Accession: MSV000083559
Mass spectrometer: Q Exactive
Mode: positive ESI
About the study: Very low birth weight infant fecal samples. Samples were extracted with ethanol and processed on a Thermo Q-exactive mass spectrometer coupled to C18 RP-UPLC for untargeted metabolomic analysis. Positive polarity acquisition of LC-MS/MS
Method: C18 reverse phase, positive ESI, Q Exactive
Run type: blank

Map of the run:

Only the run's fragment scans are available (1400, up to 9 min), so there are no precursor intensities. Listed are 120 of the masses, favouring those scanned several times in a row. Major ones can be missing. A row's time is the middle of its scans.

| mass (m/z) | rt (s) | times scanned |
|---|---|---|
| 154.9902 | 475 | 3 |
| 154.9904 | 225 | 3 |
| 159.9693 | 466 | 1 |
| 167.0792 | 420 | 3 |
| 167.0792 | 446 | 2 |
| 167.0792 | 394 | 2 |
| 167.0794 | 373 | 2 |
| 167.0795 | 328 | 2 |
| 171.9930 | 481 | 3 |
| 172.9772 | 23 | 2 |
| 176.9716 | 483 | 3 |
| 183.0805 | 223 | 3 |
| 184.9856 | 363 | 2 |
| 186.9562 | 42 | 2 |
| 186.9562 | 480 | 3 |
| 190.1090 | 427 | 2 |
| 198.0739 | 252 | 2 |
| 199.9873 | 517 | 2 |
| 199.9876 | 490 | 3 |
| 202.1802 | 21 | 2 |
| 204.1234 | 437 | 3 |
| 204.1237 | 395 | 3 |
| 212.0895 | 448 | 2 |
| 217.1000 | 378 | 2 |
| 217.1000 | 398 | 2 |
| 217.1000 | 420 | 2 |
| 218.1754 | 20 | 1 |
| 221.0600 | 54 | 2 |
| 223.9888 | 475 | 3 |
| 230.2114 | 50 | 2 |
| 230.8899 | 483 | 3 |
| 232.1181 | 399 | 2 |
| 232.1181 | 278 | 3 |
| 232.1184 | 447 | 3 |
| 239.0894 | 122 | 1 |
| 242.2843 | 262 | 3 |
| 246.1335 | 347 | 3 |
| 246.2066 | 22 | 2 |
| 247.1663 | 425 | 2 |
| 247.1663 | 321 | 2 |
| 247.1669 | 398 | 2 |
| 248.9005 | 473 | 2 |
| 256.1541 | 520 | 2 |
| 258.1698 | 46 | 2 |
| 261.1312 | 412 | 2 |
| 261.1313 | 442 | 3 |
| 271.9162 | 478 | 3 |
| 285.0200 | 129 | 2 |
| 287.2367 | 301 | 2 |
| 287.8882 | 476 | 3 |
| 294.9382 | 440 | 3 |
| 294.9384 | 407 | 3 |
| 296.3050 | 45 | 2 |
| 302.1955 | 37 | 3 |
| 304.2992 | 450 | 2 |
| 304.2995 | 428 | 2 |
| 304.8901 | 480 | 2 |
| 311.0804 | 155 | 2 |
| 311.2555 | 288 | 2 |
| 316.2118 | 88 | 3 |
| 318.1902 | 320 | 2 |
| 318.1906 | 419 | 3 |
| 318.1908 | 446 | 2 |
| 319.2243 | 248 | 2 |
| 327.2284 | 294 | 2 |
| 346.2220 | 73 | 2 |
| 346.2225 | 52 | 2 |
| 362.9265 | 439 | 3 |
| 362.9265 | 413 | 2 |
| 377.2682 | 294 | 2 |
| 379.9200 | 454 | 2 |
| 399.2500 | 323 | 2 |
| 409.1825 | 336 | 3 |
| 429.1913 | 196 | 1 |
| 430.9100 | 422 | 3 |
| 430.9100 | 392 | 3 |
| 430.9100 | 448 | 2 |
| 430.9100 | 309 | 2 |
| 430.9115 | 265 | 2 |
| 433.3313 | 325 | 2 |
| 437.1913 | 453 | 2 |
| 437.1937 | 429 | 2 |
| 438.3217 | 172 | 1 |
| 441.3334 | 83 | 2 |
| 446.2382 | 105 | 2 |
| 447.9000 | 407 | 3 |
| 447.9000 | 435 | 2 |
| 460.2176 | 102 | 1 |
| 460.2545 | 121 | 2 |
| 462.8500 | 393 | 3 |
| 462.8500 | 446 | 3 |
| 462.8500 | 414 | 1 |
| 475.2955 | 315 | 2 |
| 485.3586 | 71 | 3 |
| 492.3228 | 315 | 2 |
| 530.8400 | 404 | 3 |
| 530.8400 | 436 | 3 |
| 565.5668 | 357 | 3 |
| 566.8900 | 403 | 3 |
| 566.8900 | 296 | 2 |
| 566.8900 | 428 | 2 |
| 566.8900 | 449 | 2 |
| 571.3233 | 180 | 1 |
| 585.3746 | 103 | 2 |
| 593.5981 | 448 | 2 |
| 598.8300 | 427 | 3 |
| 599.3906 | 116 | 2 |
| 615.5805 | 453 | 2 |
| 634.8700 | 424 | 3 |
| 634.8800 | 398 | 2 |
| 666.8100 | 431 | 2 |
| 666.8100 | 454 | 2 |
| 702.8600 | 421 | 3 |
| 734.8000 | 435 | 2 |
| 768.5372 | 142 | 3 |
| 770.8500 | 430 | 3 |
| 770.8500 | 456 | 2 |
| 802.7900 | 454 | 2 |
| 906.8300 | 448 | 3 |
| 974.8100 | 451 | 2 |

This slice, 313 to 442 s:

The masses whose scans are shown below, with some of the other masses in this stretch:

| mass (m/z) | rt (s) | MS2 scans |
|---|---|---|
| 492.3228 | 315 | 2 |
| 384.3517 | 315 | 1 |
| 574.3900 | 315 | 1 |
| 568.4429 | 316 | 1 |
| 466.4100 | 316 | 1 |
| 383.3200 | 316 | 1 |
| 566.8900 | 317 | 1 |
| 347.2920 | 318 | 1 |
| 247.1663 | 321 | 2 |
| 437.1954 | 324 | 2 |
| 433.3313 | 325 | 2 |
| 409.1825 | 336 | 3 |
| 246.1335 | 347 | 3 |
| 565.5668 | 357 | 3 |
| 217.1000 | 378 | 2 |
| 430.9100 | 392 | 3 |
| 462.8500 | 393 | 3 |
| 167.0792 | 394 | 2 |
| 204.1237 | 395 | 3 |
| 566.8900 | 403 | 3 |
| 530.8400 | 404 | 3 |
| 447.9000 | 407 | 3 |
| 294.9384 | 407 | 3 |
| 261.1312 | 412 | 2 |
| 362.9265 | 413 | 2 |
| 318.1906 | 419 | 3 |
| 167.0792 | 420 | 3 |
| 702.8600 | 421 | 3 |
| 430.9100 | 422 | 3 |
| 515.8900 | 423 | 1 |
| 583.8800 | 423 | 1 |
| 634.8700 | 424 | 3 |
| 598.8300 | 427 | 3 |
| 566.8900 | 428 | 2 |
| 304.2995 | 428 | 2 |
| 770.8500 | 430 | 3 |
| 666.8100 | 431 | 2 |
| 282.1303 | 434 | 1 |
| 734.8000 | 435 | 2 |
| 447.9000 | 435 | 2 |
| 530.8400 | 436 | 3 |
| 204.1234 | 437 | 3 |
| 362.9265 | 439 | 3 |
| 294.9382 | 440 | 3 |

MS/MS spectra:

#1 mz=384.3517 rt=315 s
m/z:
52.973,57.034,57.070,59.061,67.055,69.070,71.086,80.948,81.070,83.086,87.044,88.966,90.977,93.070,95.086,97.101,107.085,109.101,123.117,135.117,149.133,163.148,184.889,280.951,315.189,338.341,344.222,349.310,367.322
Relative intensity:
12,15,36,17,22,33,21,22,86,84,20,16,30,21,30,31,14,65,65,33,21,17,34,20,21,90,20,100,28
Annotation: By mass alone: 163.148 C12H19+, 149.133 C11H17+, 135.117 C10H15+, 123.117 C9H15+, 109.101 C8H13+, 107.085 C8H11+, 97.101 C7H13+, 95.086 C7H11+, 93.070 C7H9+, 87.044 C4H7O2+, 83.086 C6H11+, 81.070 C6H9+, 71.086 C5H11+, 69.070 C5H9+, 67.055 C5H7+, 59.061 C2H7N2+, 57.070 C4H9+, 57.034 C3H5O+.

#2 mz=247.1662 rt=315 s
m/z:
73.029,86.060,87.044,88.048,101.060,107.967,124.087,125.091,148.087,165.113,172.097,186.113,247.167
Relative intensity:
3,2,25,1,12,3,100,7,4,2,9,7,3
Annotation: Best ion formula, uncertain: C12H19N6+. Another ion of the same compound would help confirm this. Estimated probability 0.72.
Assigned peaks:
247.167: C12H19N6+ (precursor)
148.087: C8H10N3+ (C4H9N3 lost)
124.087: C6H10N3+

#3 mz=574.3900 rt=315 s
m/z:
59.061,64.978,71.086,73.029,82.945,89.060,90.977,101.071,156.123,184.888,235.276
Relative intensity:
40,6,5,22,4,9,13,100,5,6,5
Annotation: By mass alone: 101.071 C4H9N2O+, 89.060 C4H9O2+, 73.029 C3H5O2+, 71.086 C5H11+, 59.061 C2H7N2+.

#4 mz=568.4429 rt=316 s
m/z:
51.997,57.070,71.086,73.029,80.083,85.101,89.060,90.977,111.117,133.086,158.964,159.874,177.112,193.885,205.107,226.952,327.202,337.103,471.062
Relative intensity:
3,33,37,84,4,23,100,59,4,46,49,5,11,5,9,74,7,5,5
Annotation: Best ion formula, uncertain: C29H62NO9+. Estimated probability 0.68.
Assigned peaks:
327.202: C14H31O8+
205.107: C9H17O5+
177.112: C8H17O4+
133.086: C6H13O3+
111.117: C8H15+
89.060: C4H9O2+
85.101: C6H13+
73.029: C3H5O2+
71.086: C5H11+
57.070: C4H9+

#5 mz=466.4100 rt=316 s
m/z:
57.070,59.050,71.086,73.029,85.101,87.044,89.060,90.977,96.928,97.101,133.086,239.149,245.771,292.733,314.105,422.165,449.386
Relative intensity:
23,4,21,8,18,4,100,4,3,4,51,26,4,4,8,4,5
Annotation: [M+NH4]+ of C25H52O6; a weak lead is CCCCCCCCCCCCCCCOCCOCCOCCOCCOCCO or something close to it. Estimated probability 0.57. Likely class: Organooxygen compounds.
Assigned peaks:
449.386: C25H53O6+ (NH3 lost)
239.149: C10H23O6+
97.101: C7H13+
85.101: C6H13+
73.029: C3H5O2+
71.086: C5H11+
59.050: C3H7O+
57.070: C4H9+

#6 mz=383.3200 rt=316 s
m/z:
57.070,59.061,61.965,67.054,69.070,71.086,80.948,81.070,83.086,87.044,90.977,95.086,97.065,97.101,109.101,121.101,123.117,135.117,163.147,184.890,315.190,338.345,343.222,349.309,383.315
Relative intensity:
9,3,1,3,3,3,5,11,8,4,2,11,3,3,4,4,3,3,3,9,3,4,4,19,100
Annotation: By mass alone: 135.117 C10H15+, 123.117 C9H15+, 121.101 C9H13+, 109.101 C8H13+, 97.101 C7H13+, 95.086 C7H11+, 87.044 C4H7O2+, 83.086 C6H11+, 81.070 C6H9+, 71.086 C5H11+, 69.070 C5H9+, 67.054 C5H7+, 59.061 C2H7N2+, 57.070 C4H9+.

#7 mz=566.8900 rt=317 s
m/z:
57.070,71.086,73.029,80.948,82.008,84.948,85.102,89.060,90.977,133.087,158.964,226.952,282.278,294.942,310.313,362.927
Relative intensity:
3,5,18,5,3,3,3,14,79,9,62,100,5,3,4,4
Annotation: Reads as salt cluster ion. Estimated probability 0.80.

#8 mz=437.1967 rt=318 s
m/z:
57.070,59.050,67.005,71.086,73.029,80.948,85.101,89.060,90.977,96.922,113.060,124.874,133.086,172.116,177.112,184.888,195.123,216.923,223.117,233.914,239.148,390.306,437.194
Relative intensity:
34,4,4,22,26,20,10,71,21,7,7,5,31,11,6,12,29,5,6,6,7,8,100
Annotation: By mass alone: 89.060 C4H9O2+, 85.101 C6H13+, 73.029 C3H5O2+, 71.086 C5H11+, 59.050 C3H7O+, 57.070 C4H9+. Ranked ion formulas (unconfirmed): C26H29O6+ 0.33.

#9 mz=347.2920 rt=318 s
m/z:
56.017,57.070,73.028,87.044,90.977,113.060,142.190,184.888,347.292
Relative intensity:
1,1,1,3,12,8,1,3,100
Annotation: Ion formula C21H40NaO2+; adduct and structure open. Another ion of the same compound would help confirm this.

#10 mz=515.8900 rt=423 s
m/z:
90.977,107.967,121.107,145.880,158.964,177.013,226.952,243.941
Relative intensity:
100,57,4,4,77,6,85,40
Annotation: Reads as inorganic or metal-containing ion. Estimated probability 0.80.

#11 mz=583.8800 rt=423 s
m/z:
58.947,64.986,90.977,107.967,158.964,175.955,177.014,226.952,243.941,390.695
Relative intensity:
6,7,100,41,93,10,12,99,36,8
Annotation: Reads as inorganic or metal-containing ion. Estimated probability 0.80.

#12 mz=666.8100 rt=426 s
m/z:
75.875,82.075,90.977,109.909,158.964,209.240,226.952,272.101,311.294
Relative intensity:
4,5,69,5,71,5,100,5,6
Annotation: Reads as inorganic or metal-containing ion. Estimated probability 0.80.

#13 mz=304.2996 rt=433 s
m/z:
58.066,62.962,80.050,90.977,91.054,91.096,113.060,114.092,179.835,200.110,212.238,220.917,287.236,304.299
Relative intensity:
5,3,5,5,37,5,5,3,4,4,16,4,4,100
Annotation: Benzododecinium, CCCCCCCCCCCC[N+](C)(C)Cc1ccccc1 or a close isomer (C21H38N, [M]+). This scan alone may not settle the call. Estimated probability 0.92.
Assigned peaks:
304.299: C21H38N+ (precursor)
212.238: C14H30N+ (C7H8 lost)
91.054: C7H7+
80.050: C5H6N+
58.066: C3H8N+

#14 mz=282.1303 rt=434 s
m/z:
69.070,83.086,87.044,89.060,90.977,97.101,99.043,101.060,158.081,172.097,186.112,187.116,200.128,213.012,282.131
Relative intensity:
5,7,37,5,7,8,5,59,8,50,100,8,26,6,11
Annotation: By mass alone: 97.101 C7H13+, 87.044 C4H7O2+, 83.086 C6H11+, 69.070 C5H9+.

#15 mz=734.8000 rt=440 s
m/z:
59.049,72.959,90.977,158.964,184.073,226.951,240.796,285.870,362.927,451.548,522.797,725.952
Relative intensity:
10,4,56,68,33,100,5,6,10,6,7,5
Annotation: Probably not a sample metabolite as such: salt cluster ion, C8H4O10Cl2F12Na6K+. Estimated probability 0.60.

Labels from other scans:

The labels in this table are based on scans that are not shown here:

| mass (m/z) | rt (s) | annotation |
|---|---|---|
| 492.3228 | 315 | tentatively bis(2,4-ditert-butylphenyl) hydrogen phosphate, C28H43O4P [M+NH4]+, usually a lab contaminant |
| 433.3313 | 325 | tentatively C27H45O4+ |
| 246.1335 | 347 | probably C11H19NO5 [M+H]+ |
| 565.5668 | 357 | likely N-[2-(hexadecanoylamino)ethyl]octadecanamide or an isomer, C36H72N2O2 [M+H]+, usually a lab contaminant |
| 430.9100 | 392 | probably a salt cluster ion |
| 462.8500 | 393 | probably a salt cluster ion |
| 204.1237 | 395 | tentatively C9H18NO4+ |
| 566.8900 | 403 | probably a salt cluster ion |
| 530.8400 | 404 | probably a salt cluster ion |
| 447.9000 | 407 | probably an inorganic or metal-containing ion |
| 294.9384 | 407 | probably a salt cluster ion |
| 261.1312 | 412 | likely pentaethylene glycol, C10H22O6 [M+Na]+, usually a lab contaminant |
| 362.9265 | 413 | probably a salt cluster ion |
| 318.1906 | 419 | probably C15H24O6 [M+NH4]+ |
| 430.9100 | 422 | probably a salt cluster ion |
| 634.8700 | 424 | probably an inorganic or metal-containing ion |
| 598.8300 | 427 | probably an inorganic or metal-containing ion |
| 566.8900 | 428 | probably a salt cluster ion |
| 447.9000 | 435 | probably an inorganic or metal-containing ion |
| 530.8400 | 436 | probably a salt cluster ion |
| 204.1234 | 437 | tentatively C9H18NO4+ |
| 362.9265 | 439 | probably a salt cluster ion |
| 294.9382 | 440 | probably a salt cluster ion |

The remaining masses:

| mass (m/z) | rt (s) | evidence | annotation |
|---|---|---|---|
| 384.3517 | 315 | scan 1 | unassigned |
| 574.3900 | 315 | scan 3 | unassigned |
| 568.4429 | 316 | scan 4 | tentatively C29H62NO9+ |
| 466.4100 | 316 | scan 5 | tentatively CCCCCCCCCCCCCCCOCCOCCOCCOCCOCCO or an isomer, C25H52O6 [M+NH4]+, usually a lab contaminant |
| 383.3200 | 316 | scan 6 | unassigned |
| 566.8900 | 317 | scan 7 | probably a salt cluster ion |
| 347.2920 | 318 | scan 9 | probably C21H40NaO2+ |
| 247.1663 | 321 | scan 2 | tentatively C12H19N6+ |
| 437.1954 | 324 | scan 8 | unassigned |
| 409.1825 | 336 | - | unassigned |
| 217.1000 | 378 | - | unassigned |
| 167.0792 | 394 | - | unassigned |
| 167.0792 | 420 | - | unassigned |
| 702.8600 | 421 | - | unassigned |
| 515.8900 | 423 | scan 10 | probably an inorganic or metal-containing ion |
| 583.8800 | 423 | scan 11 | probably an inorganic or metal-containing ion |
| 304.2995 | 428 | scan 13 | likely Benzododecinium or an isomer, C21H38N [M]+, usually a lab contaminant |
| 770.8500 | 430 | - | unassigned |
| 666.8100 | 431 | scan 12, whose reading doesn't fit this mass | unassigned |
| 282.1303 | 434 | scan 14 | unassigned |
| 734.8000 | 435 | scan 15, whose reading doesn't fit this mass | unassigned |